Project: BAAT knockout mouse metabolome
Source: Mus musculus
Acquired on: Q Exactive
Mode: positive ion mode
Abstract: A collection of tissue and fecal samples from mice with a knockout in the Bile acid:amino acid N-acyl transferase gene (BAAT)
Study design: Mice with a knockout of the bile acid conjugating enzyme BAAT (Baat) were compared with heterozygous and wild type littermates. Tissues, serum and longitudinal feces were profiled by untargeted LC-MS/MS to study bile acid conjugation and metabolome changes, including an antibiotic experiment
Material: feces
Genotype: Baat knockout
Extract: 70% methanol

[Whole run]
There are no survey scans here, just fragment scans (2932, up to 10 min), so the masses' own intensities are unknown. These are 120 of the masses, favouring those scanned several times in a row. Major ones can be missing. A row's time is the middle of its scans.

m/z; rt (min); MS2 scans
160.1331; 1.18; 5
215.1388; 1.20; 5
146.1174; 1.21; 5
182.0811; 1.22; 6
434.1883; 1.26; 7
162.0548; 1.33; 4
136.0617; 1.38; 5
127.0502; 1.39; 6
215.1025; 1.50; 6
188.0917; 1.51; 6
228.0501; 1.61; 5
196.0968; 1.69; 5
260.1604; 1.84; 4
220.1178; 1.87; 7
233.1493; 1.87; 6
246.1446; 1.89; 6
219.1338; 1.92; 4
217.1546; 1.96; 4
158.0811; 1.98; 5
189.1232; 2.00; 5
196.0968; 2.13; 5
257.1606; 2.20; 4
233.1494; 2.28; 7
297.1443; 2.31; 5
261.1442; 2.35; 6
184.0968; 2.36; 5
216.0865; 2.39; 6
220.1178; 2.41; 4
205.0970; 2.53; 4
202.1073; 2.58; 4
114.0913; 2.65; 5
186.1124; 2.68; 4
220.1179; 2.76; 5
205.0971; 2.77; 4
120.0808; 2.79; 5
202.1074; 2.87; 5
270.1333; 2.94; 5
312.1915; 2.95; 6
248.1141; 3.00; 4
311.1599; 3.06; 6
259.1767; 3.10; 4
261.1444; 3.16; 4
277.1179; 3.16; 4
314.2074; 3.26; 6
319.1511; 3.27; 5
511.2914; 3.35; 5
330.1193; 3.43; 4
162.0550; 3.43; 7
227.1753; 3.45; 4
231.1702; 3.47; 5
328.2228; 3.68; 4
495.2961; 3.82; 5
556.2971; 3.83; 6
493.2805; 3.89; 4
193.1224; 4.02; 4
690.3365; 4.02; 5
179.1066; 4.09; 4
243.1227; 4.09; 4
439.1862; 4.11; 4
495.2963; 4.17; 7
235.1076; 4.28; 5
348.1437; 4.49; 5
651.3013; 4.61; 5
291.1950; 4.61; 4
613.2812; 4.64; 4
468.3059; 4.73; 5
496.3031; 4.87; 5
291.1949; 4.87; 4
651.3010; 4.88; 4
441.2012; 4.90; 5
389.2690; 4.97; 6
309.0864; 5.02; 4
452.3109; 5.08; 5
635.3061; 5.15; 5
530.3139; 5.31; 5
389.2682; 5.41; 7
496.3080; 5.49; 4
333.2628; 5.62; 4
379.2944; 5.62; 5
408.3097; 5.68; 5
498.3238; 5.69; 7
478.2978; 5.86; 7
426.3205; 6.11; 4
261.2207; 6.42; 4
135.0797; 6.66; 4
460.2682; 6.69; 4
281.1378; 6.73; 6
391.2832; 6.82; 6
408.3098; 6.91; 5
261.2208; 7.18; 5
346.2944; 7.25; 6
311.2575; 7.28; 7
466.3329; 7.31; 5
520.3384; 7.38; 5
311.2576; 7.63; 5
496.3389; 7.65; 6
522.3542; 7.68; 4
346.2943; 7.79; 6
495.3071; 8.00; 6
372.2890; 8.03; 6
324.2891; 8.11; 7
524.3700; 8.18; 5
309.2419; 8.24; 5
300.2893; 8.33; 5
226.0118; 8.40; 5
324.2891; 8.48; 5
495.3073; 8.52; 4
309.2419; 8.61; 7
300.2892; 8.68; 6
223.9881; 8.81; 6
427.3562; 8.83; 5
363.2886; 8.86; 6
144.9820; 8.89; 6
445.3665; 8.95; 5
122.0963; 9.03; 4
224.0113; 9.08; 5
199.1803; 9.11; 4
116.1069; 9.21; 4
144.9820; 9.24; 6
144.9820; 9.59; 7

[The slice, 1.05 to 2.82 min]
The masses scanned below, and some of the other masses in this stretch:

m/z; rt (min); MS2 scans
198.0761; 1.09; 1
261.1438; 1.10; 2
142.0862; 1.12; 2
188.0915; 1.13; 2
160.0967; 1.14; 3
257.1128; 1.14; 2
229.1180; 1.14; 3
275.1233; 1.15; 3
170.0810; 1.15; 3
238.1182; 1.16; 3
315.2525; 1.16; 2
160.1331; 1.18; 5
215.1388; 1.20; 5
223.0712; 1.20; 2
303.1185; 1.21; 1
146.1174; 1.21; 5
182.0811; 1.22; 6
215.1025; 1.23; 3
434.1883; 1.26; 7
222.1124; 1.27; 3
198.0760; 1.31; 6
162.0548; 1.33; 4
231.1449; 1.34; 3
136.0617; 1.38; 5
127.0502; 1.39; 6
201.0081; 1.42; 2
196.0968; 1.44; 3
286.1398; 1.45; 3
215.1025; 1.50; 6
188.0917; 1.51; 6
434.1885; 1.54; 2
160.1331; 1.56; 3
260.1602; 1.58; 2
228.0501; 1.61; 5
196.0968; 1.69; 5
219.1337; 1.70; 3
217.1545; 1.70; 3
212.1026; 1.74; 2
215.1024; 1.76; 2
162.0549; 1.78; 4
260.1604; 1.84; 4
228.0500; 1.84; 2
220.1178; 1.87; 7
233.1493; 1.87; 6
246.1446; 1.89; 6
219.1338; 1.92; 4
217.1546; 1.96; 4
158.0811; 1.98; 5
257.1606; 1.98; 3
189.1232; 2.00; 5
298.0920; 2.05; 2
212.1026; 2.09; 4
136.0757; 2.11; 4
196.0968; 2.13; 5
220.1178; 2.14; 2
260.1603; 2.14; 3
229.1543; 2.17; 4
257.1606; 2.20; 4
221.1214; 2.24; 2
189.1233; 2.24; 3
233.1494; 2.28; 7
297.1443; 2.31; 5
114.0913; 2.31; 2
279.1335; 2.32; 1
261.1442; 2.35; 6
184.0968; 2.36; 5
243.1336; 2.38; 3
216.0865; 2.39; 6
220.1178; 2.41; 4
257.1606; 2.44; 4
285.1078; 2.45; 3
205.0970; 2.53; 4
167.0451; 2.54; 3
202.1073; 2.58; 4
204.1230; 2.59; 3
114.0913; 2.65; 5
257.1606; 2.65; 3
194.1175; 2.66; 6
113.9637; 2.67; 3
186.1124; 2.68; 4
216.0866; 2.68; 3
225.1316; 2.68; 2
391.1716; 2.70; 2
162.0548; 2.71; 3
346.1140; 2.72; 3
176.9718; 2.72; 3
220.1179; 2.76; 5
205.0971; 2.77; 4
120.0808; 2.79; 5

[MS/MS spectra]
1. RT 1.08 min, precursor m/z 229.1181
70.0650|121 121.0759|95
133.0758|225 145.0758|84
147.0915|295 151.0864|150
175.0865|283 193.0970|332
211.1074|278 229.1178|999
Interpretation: Ion C10H17N2O4+, likely [M+H]+ of C10H16N2O4; structure open. Confidence 0.99. Likely class: Diazines.
Peak formulas, by exact mass:
- 70.0650 C4H8N+
- 121.0759 C7H9N2+
- 133.0758 C8H9N2+
- 145.0758 C9H9N2+
- 147.0915 C9H11N2+
- 151.0864 C8H11N2O+ (loss of C2H6O3)
- 175.0865 C10H11N2O+ (loss of 3 H2O)
- 193.0970 C10H13N2O2+ (loss of 2 H2O)
- 211.1074 C10H15N2O3+ (loss of H2O)
- 229.1178 precursor
Chance of each structure for C10H16N2O4 [M+H]+:
- 7% 1-(5,6-dimethylpyrazin-2-yl)butane-1,2,3,4-tetrol, Cc1ncc(C(O)C(O)C(O)CO)nc1C
- 3% OCC(O)Cc1cnc(CC(O)CO)cn1 (in silico)
- 90% other

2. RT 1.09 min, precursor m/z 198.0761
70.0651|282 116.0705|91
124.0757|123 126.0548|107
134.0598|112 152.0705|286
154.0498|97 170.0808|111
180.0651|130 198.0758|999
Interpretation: The ion is C9H12NO4+. Confidence 0.99.
Peak formulas, by exact mass:
- 70.0651 C4H8N+
- 116.0705 C5H10NO2+ (loss of C4H2O2)
- 124.0757 C7H10NO+ (loss of C2H2O3)
- 126.0548 C6H8NO2+ (loss of C3H4O2)
- 134.0598 C8H8NO+ (loss of CH2O2 + H2O)
- 152.0705 C8H10NO2+ (loss of CH2O2)
- 154.0498 C7H8NO3+ (loss of C2H4O)
- 170.0808 C8H12NO3+ (loss of CO)
- 180.0651 C9H10NO3+ (loss of H2O)
- 198.0758 precursor

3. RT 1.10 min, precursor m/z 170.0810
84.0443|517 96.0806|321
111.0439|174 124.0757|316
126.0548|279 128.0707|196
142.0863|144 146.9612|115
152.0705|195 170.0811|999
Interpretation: The ion is C8H12NO3+. May be an in-source fragment. Confidence 1.00.
Peak formulas, by exact mass:
- 84.0443 C4H6NO+ (loss of C4H6O2)
- 96.0806 C6H10N+ (loss of C2H2O3)
- 111.0439 C6H7O2+ (loss of C2H5NO)
- 124.0757 C7H10NO+ (loss of CH2O2)
- 126.0548 C6H8NO2+ (loss of C2H4O)
- 128.0707 C6H10NO2+ (loss of C2H2O)
- 142.0863 C7H12NO2+ (loss of CO)
- 152.0705 C8H10NO2+ (loss of H2O)
- 170.0811 precursor

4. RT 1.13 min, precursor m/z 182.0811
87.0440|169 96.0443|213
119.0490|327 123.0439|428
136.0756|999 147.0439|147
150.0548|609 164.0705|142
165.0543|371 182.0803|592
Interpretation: The ion is C9H12NO3+. Confidence 1.00.
Peak formulas, by exact mass:
- 87.0440 C4H7O2+ (loss of C5H5NO)
- 96.0443 C5H6NO+ (loss of C4H6O2)
- 119.0490 C8H7O+ (loss of CH5NO2)
- 123.0439 C7H7O2+ (loss of C2H5NO)
- 136.0756 C8H10NO+ (loss of CH2O2)
- 147.0439 C9H7O2+ (loss of H2O + NH3)
- 150.0548 C8H8NO2+ (loss of CH4O)
- 164.0705 C9H10NO2+ (loss of H2O)
- 165.0543 C9H9O3+ (loss of NH3)
- 182.0803 precursor

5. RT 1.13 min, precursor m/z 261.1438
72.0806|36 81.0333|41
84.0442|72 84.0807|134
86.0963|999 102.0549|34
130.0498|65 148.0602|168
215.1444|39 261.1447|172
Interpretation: C11H20N2O5, [M+H]+: Leu-Glu or an isomer (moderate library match). CC(C)CC(N)C(=O)NC(CCC(=O)O)C(=O)O.
Peak formulas, by exact mass:
- 72.0806 C4H10N+
- 84.0442 C4H6NO+
- 84.0807 C5H10N+
- 86.0963 C5H12N+
- 102.0549 C4H8NO2+
- 130.0498 C5H8NO3+
- 148.0602 C5H10NO4+
- 261.1447 precursor

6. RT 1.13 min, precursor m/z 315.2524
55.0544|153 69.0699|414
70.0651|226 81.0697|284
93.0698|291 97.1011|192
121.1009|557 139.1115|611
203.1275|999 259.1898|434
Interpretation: Neutral formula C18H34O4 ([M+H]+); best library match Dibutyl sebacate, SMILES C(CC)COC(=O)CCCCCCCCC(=O)OCCCC.
Peak formulas, by exact mass:
- 55.0544 C4H7+
- 69.0699 C5H9+
- 81.0697 C6H9+
- 93.0698 C7H9+
- 97.1011 C7H13+
- 121.1009 C9H13+
- 139.1115 C9H15O+
- 203.1275 C10H19O4+
- 259.1898 C14H27O4+ (piece *OC(=O)CCCCCCCCC(=O)OCCCC)

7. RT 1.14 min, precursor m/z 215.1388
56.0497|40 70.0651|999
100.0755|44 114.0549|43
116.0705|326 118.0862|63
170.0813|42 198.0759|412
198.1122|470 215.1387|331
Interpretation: Ion C10H19N2O3+, likely [M+H]+ of C10H18N2O3; structure open. Confidence 1.00.
Peak formulas, by exact mass:
- 70.0651 C4H8N+
- 100.0755 C5H10NO+
- 114.0549 C5H8NO2+
- 116.0705 C5H10NO2+ (loss of C5H9NO)
- 118.0862 C5H12NO2+ (loss of C5H7NO)
- 170.0813 C8H12NO3+ (loss of C2H7N)
- 198.1122 C10H16NO3+ (loss of NH3)
- 215.1387 precursor
Chance of each structure for C10H18N2O3 [M+H]+:
- 19% 1-(5-aminopentanoyl)pyrrolidine-2-carboxylic acid, NCCCCC(=O)N1CCCC1C(=O)O (in silico)
- 81% other

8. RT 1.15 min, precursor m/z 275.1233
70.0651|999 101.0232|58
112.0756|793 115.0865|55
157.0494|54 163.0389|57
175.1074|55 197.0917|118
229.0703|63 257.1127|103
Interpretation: Ion C11H19N2O6+, likely [M+H]+ of C11H18N2O6; structure open. Confidence 0.99.
Peak formulas, by exact mass:
- 70.0651 C4H8N+
- 101.0232 C4H5O3+
- 112.0756 C6H10NO+
- 115.0865 C5H11N2O+
- 157.0494 C7H9O4+
- 163.0389 C9H7O3+
- 175.1074 C7H15N2O3+
- 197.0917 C9H13N2O3+ (loss of C2H6O3)
- 229.0703 C10H13O6+ (loss of CH6N2)
- 257.1127 C11H17N2O5+ (loss of H2O)
Chance of each structure for C11H18N2O6 [M+H]+:
- 19% CC(=O)NCCCC(NC(=O)CCC(=O)O)C(=O)O (in silico)
- 5% CC(=O)NC(CCCNC(=O)CCC(=O)O)C(=O)O (in silico)
- 76% other

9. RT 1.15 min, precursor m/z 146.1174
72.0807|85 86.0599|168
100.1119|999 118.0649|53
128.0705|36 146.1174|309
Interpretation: The ion is C7H16NO2+. Confidence 1.00.
Peak formulas, by exact mass:
- 72.0807 C4H10N+ (loss of C3H6O2)
- 86.0599 C4H8NO+ (loss of C3H8O)
- 100.1119 C6H14N+ (loss of CH2O2)
- 146.1174 precursor

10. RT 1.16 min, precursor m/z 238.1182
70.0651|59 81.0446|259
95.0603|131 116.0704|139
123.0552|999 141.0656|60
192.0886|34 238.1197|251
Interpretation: Ion C11H16N3O3+, likely [M+H]+ of C11H15N3O3; structure open. Confidence 0.99. Likely class: Carboxylic acids and derivatives.
Peak formulas, by exact mass:
- 70.0651 C4H8N+
- 81.0446 C4H5N2+
- 95.0603 C5H7N2+
- 116.0704 C5H10NO2+
- 123.0552 C6H7N2O+
- 141.0656 C6H9N2O2+ (loss of C5H7NO)
- 238.1197 precursor
Chance of each structure for C11H15N3O3 [M+H]+:
- 21% O=C(O)C1CCCN1C(=O)CCc1c[nH]cn1 (in silico)
- 79% other

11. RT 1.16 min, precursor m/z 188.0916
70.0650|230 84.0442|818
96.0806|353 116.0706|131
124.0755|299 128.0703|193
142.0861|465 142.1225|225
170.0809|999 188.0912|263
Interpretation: Ion C8H14NO4+, likely [M+H]+ of C8H13NO4; structure open. Confidence 0.82.
Peak formulas, by exact mass:
- 70.0650 C4H8N+
- 84.0442 C4H6NO+
- 96.0806 C6H10N+ (loss of C2H4O4)
- 116.0706 C5H10NO2+ (loss of C3H4O2)
- 124.0755 C7H10NO+ (loss of CH2O2 + H2O)
- 128.0703 C6H10NO2+ (loss of C2H4O2)
- 142.0861 C7H12NO2+ (loss of CH2O2)
- 170.0809 C8H12NO3+ (loss of H2O)
- 188.0912 precursor

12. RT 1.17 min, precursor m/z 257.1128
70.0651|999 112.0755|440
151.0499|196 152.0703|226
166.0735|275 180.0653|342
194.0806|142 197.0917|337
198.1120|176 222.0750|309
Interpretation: The ion is C11H17N2O5+. Confidence 0.98.
Peak formulas, by exact mass:
- 70.0651 C4H8N+
- 112.0755 C6H10NO+
- 151.0499 C7H7N2O2+
- 152.0703 C8H10NO2+
- 166.0735 C8H10N2O2+•
- 180.0653 C9H10NO3+ (loss of C2H7NO2)
- 194.0806 C10H12NO3+ (loss of CH5NO2)
- 197.0917 C9H13N2O3+ (loss of C2H4O2)
- 198.1120 C10H16NO3+ (loss of CHNO2)
- 222.0750 C11H12NO4+ (loss of H2O + NH3)

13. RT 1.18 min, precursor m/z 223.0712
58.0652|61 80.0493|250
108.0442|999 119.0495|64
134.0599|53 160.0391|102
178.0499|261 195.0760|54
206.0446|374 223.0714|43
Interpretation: Ion formula probably C10H11N2O4+. Confidence 0.64.
Peak formulas, by exact mass:
- 80.0493 C5H6N+
- 108.0442 C6H6NO+
- 119.0495 C8H7O+
- 134.0599 C8H8NO+ (loss of C2H3NO3)
- 160.0391 C9H6NO2+ (loss of CH5NO2)
- 178.0499 C9H8NO3+ (loss of CH3NO)
- 195.0760 C9H11N2O3+ (loss of CO)
- 206.0446 C10H8NO4+ (loss of NH3)
- 223.0714 precursor

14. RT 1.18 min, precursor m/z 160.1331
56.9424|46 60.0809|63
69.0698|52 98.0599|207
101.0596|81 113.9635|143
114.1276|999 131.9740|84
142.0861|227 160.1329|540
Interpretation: The ion is C8H18NO2+. Confidence 1.00.
Peak formulas, by exact mass:
- 60.0809 C3H10N+
- 69.0698 C5H9+ (loss of C3H9NO2)
- 98.0599 C5H8NO+
- 101.0596 C5H9O2+ (loss of C3H9N)
- 114.1276 C7H16N+ (loss of CH2O2)
- 160.1329 precursor

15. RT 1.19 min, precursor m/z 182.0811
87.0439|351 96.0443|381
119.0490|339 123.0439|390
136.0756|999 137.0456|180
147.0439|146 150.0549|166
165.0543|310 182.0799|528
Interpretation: C9H11NO3, [M+H]+: Tyrosine or an isomer (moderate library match). NC(Cc1ccc(O)cc1)C(=O)O.
Peak formulas, by exact mass:
- 119.0490 C8H7O+ (loss of CH5NO2)
- 123.0439 C7H7O2+ (loss of C2H5NO)
- 136.0756 C8H10NO+ (loss of CH2O2)
- 147.0439 C9H7O2+ (loss of H2O + NH3)
- 165.0543 C9H9O3+ (loss of NH3)
- 182.0799 precursor

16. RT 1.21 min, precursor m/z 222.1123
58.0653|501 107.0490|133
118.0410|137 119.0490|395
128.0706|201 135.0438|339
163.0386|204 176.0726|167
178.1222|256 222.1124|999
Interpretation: The ion is C12H16NO3+. Confidence 1.00.
Peak formulas, by exact mass:
- 58.0653 C3H8N+
- 107.0490 C7H7O+
- 118.0410 C8H6O+•
- 119.0490 C8H7O+
- 128.0706 C6H10NO2+ (loss of C6H6O)
- 135.0438 C8H7O2+ (loss of C4H9NO)
- 163.0386 C9H7O3+ (loss of C3H9N)
- 178.1222 C11H16NO+ (loss of CO2)
- 222.1124 precursor

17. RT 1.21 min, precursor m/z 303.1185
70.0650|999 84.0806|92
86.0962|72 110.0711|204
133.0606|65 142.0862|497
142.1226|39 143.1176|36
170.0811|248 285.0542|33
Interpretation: Ion C12H19N2O7+, likely [M+H]+ of C12H18N2O7; structure open. Confidence 0.99.
Peak formulas, by exact mass:
- 70.0650 C4H8N+
- 84.0806 C5H10N+
- 86.0962 C5H12N+
- 133.0606 C4H9N2O3+
- 142.0862 C7H12NO2+
- 170.0811 C8H12NO3+

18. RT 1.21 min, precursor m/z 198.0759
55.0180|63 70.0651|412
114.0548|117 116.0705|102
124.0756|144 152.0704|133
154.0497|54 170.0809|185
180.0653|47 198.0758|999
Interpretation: The ion is C9H12NO4+. Confidence 1.00.
Peak formulas, by exact mass:
- 55.0180 C3H3O+
- 70.0651 C4H8N+
- 114.0548 C5H8NO2+ (loss of C4H4O2)
- 116.0705 C5H10NO2+ (loss of C4H2O2)
- 124.0756 C7H10NO+ (loss of C2H2O3)
- 152.0704 C8H10NO2+ (loss of CH2O2)
- 154.0497 C7H8NO3+ (loss of C2H4O)
- 170.0809 C8H12NO3+ (loss of CO)
- 180.0653 C9H10NO3+ (loss of H2O)
- 198.0758 precursor

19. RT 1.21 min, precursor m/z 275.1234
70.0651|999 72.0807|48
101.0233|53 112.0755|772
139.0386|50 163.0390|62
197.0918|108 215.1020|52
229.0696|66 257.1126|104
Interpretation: Ion C11H19N2O6+, likely [M+H]+ of C11H18N2O6; structure open. Confidence 0.98.
Peak formulas, by exact mass:
- 70.0651 C4H8N+
- 72.0807 C4H10N+
- 101.0233 C4H5O3+
- 112.0755 C6H10NO+
- 139.0386 C7H7O3+
- 163.0390 C9H7O3+
- 197.0918 C9H13N2O3+ (loss of C2H6O3)
- 215.1020 C9H15N2O4+ (loss of C2H4O2)
- 229.0696 C10H13O6+ (loss of CH6N2)
- 257.1126 C11H17N2O5+ (loss of H2O)
Chance of each structure for C11H18N2O6 [M+H]+:
- 19% CC(=O)NCCCC(NC(=O)CCC(=O)O)C(=O)O (in silico)
- 5% CC(=O)NC(CCCNC(=O)CCC(=O)O)C(=O)O (in silico)
- 76% other

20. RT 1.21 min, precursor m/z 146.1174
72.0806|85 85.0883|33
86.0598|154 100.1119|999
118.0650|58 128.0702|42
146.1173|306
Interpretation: The ion is C7H16NO2+. Confidence 1.00.
Peak formulas, by exact mass:
- 72.0806 C4H10N+ (loss of C3H6O2)
- 86.0598 C4H8NO+ (loss of C3H8O)
- 100.1119 C6H14N+ (loss of CH2O2)
- 146.1173 precursor

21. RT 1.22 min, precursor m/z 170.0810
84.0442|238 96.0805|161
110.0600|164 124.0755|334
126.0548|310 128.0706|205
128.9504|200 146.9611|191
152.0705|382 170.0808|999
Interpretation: Comes out with scan 11, and the two masses fit one molecule, C8H13NO4, as [M+H]+ there and [M+H-H2O]+ here. The ion is then C8H12NO3+.
Peak formulas, by exact mass:
- 84.0442 C4H6NO+ (loss of C4H6O2)
- 96.0805 C6H10N+ (loss of C2H2O3)
- 110.0600 C6H8NO+ (loss of C2H4O2)
- 124.0755 C7H10NO+ (loss of CH2O2)
- 126.0548 C6H8NO2+ (loss of C2H4O)
- 128.0706 C6H10NO2+ (loss of C2H2O)
- 152.0705 C8H10NO2+ (loss of H2O)
- 170.0808 precursor

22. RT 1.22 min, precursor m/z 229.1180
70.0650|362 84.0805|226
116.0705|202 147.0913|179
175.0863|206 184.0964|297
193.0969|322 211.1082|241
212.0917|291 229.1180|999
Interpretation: The ion is C10H17N2O4+. Confidence 0.98.
Peak formulas, by exact mass:
- 70.0650 C4H8N+
- 84.0805 C5H10N+
- 116.0705 C5H10NO2+
- 147.0913 C9H11N2+
- 175.0863 C10H11N2O+ (loss of 3 H2O)
- 184.0964 C9H14NO3+ (loss of CH3NO)
- 193.0969 C10H13N2O2+ (loss of 2 H2O)
- 211.1082 C10H15N2O3+ (loss of H2O)
- 212.0917 C10H14NO4+ (loss of NH3)
- 229.1180 precursor

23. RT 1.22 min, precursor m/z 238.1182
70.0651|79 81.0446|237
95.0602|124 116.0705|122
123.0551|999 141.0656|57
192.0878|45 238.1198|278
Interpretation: Ion C11H16N3O3+, likely [M+H]+ of C11H15N3O3; structure open. Confidence 0.99.
Peak formulas, by exact mass:
- 70.0651 C4H8N+
- 81.0446 C4H5N2+
- 95.0602 C5H7N2+
- 116.0705 C5H10NO2+
- 123.0551 C6H7N2O+
- 141.0656 C6H9N2O2+ (loss of C5H7NO)
- 238.1198 precursor
Chance of each structure for C11H15N3O3 [M+H]+:
- 21% O=C(O)C1CCCN1C(=O)CCc1c[nH]cn1 (in silico)
- 79% other

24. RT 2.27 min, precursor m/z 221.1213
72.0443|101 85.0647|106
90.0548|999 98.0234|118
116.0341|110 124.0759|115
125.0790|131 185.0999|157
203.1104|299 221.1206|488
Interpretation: [M+H]+ of C9H17NO5, probably pantothenic acid, CC(C)(CO)C(O)C(=O)NCCC(=O)O. What was isolated is the M+1 isotope of that ion. Confidence 0.81.

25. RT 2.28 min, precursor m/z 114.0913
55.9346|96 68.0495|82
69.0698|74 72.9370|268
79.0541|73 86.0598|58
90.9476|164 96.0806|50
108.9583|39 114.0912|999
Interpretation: Ion C6H12NO+, likely [M+H]+ of C6H11NO; structure open.

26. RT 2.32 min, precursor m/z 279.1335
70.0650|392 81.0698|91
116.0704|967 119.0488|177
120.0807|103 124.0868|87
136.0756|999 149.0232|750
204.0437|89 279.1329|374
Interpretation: [M+H]+ of C14H18N2O4; probably tyrosyl-proline, NC(Cc1ccc(O)cc1)C(=O)N1CCCC1C(=O)O or a near isomer. Confidence 0.70.
Peak formulas, by exact mass:
- 70.0650 C4H8N+
- 81.0698 C6H9+
- 116.0704 C5H10NO2+
- 119.0488 C8H7O+
- 120.0807 C8H10N+
- 136.0756 C8H10NO+
- 149.0232 C8H5O3+
- 279.1329 precursor
Chance of each structure for C14H18N2O4 [M+H]+:
- 32% tyrosyl-proline, NC(Cc1ccc(O)cc1)C(=O)N1CCCC1C(=O)O
- 12% NC(Cc1ccccc1)C(=O)N1CC(O)CC1C(=O)O
- 56% other

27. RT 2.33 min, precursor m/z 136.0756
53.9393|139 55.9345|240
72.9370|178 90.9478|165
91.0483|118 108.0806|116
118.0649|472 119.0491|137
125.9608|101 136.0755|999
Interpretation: The ion is C8H10NO+.

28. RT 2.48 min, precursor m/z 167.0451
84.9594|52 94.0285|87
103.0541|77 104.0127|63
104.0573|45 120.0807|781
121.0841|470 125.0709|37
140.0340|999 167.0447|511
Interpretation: Ion formula probably C7H7N2O3+.

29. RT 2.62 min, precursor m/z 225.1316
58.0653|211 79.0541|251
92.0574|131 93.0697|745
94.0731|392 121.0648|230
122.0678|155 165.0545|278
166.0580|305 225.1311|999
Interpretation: Neutral losses: C3H9N to 166.0580. Small ions: 121.0648 C8H9O+, 93.0697 C7H9+, 79.0541 C6H7+, 58.0653 C3H8N+.

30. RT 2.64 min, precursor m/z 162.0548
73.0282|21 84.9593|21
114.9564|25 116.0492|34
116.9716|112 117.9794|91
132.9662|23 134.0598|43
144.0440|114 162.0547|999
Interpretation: Ion C9H8NO2+, likely [M+H]+ of C9H7NO2; structure open.

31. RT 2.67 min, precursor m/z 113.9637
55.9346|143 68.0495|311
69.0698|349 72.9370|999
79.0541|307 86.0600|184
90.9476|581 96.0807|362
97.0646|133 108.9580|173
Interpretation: Likely iron adduct ion: FeC2H4NO+. Confidence 0.97.

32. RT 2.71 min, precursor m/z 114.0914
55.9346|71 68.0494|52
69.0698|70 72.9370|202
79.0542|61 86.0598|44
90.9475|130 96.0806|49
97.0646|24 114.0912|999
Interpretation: Ion C6H12NO+, likely [M+H]+ of C6H11NO; structure open.

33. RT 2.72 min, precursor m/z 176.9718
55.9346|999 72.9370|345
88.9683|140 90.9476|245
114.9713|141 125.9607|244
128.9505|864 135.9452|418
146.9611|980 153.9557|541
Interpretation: Reads as inorganic or metal-containing ion. Confidence 0.80.

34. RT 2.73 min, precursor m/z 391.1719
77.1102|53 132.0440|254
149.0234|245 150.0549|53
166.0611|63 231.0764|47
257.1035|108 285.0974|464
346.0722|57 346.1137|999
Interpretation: Neutral losses: C2H7N to 346.1137.

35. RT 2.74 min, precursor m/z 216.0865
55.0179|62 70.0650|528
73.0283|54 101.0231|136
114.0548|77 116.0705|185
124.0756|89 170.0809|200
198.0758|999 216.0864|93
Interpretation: [M+H]+ of C9H13NO5, probably Succinyl-L-proline, O=C(O)CCC(=O)N1CCCC1C(=O)O. Confidence 0.78. Likely class: Carboxylic acids and derivatives.
Peak formulas, by exact mass:
- 55.0179 C3H3O+
- 70.0650 C4H8N+ pyrrolinium (proline/pyrrolidine immonium)
- 73.0283 C3H5O2+
- 101.0231 C4H5O3+ (piece *C(=O)CCC(=O)O)
- 114.0548 C5H8NO2+ (piece *N1CCCC1C(=O)O)
- 116.0705 C5H10NO2+ (piece *N1CCCC1C(=O)O)
- 124.0756 C7H10NO+ (loss of C2H4O4)
- 170.0809 C8H12NO3+ (loss of CH2O2)
- 198.0758 C9H12NO4+ (loss of H2O)
- 216.0864 precursor
Chance of each structure for C9H13NO5 [M+H]+:
- 78% Succinyl-L-proline, O=C(O)CCC(=O)N1CCCC1C(=O)O
- 22% other

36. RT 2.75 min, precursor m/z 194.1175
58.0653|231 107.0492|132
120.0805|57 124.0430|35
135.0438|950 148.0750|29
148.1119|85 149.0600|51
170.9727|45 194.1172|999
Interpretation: [M]+ of C11H16NO2; best candidate, uncertain: (4-carboxyphenyl)methyl-trimethylazanium, C[N+](C)(C)Cc1ccc(C(=O)O)cc1. Confidence 0.56.
Peak formulas, by exact mass:
- 58.0653 C3H8N+
- 107.0492 C7H7O+ (loss of C4H9NO)
- 120.0805 C8H10N+ (loss of C3H6O2)
- 135.0438 C8H7O2+ (loss of C3H9N)
- 148.1119 C10H14N+ (loss of CH2O2)
- 149.0600 C9H9O2+ (loss of C2H7N)
- 194.1172 precursor
Chance of each structure for C11H16NO2 [M]+:
- 56% (4-carboxyphenyl)methyl-trimethylazanium, C[N+](C)(C)Cc1ccc(C(=O)O)cc1
- 6% (3-carboxyphenyl)methyl-trimethylazanium, C[N+](C)(C)Cc1cccc(C(=O)O)c1
- 38% other

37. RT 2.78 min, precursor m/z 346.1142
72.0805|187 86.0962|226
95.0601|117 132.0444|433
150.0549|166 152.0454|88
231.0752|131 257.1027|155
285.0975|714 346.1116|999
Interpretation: Tentative formulas, best first: C15H16N5O5+ 0.55. If right, neutral C15H15N5O5, [M+H]+. Under C15H16N5O5+: peaks explained: 285.0975 C14H13N4O3+, 257.1027 C13H13N4O2+, 152.0454 C6H6N3O2+, 150.0549 C8H8NO2+, 132.0444 C8H6NO+, 95.0601 C5H7N2+, 72.0805 C4H10N+.

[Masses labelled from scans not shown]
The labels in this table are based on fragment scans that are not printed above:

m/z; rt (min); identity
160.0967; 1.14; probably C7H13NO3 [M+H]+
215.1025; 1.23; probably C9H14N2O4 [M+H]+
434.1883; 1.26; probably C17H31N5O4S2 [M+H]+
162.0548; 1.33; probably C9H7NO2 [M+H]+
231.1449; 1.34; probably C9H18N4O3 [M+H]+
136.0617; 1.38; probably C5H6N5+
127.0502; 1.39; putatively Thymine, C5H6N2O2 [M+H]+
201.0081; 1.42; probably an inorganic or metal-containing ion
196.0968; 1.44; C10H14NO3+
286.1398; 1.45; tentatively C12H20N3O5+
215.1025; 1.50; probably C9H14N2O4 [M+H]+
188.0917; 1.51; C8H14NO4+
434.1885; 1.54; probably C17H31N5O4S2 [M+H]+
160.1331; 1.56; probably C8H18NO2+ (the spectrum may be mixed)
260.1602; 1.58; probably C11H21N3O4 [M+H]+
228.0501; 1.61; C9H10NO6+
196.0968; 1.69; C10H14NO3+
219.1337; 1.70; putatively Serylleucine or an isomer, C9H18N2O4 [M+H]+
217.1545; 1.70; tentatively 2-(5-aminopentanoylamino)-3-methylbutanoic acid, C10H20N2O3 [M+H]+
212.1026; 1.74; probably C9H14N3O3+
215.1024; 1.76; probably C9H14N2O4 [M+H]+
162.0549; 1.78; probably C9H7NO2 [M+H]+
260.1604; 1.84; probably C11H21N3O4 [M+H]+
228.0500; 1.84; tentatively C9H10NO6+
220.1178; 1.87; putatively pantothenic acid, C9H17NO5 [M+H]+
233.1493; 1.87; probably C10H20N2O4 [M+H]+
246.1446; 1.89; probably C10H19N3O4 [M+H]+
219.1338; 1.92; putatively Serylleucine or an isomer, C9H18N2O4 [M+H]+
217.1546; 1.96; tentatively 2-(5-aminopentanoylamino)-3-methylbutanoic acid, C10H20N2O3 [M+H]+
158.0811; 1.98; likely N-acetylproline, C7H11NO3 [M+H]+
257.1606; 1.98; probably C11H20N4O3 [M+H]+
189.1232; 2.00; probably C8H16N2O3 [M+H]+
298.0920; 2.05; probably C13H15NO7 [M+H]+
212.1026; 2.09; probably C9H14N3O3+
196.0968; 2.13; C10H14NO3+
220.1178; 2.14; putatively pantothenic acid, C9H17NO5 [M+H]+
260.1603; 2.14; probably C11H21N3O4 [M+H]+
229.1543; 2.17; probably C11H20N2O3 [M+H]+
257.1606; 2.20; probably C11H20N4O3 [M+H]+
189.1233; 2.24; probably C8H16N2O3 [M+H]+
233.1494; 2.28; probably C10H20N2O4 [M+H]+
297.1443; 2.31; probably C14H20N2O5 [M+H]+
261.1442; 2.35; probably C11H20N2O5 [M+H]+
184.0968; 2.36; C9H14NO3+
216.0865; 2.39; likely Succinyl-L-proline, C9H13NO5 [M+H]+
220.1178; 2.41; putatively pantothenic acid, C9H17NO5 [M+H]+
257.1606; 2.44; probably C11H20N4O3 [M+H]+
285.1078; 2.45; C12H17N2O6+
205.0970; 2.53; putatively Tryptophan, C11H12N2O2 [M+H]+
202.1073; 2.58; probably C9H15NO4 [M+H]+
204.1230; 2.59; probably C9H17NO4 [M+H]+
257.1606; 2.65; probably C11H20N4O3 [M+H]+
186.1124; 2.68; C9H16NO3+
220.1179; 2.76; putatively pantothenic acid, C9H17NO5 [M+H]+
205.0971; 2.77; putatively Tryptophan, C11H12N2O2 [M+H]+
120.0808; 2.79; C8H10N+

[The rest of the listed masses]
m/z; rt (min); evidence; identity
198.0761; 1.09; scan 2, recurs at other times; C9H12NO4+ (perhaps background, or a peak's tail)
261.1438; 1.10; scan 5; tentatively Leu-Glu or an isomer, C11H20N2O5 [M+H]+
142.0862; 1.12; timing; probably [M+H-H2O]+ of the molecule that gives 160.0967 (C7H13NO3)
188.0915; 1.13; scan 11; probably C8H13NO4 [M+H]+
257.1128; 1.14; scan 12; C11H17N2O5+
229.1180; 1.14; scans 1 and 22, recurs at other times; probably C10H16N2O4 [M+H]+ (perhaps background, or a peak's tail)
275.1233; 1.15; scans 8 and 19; probably C11H18N2O6 [M+H]+
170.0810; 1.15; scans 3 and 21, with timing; probably [M+H-H2O]+ of the molecule that gives 188.0915 (C8H13NO4)
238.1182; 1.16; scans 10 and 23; probably C11H15N3O3 [M+H]+
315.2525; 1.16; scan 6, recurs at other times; putatively Dibutyl sebacate, C18H34O4 [M+H]+, usually a lab contaminant (perhaps background, or a peak's tail)
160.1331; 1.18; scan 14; C8H18NO2+
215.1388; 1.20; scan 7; probably C10H18N2O3 [M+H]+
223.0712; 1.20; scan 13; tentatively C10H11N2O4+
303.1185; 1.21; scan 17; probably C12H18N2O7 [M+H]+
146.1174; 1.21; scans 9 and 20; C7H16NO2+
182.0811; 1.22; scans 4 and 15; tentatively Tyrosine or an isomer, C9H11NO3 [M+H]+
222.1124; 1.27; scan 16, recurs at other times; C12H16NO3+ (perhaps background, or a peak's tail)
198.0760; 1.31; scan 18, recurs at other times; C9H12NO4+ (perhaps background, or a peak's tail)
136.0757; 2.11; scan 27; probably C8H10NO+
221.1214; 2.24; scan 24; perhaps an isotope peak of C9H18NO5+
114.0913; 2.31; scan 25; probably C6H11NO [M+H]+
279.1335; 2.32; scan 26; likely tyrosyl-proline or an isomer, C14H18N2O4 [M+H]+
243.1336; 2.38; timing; probably [M+H-H2O]+ of the molecule that gives 261.1442 (C11H20N2O5)
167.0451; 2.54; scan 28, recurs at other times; tentatively C7H7N2O3+ (perhaps background, or a peak's tail)
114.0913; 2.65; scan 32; probably C6H11NO [M+H]+
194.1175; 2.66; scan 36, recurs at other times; tentatively (4-carboxyphenyl)methyl-trimethylazanium, C11H16NO2 [M]+, usually a lab contaminant (perhaps background, or a peak's tail)
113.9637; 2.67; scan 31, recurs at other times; probably an iron adduct ion (perhaps background, or a peak's tail)
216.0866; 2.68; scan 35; likely Succinyl-L-proline, C9H13NO5 [M+H]+
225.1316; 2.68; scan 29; no label
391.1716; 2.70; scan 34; no label
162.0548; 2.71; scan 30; probably C9H7NO2 [M+H]+
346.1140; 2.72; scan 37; no label
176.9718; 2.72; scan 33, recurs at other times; probably an inorganic or metal-containing ion (perhaps background, or a peak's tail)

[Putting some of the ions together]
- At 1.13 min, 2 masses probably come from one molecule, C8H13NO4: 188.0915 [M+H]+ and 170.0810 [M+H-H2O]+.
- At 1.14 min, 2 masses probably come from one molecule, C7H13NO3: 160.0967 [M+H]+ and 142.0862 [M+H-H2O]+.
- At 2.35 min, 2 masses probably come from one molecule, C11H20N2O5: 261.1442 [M+H]+ and 243.1336 [M+H-H2O]+.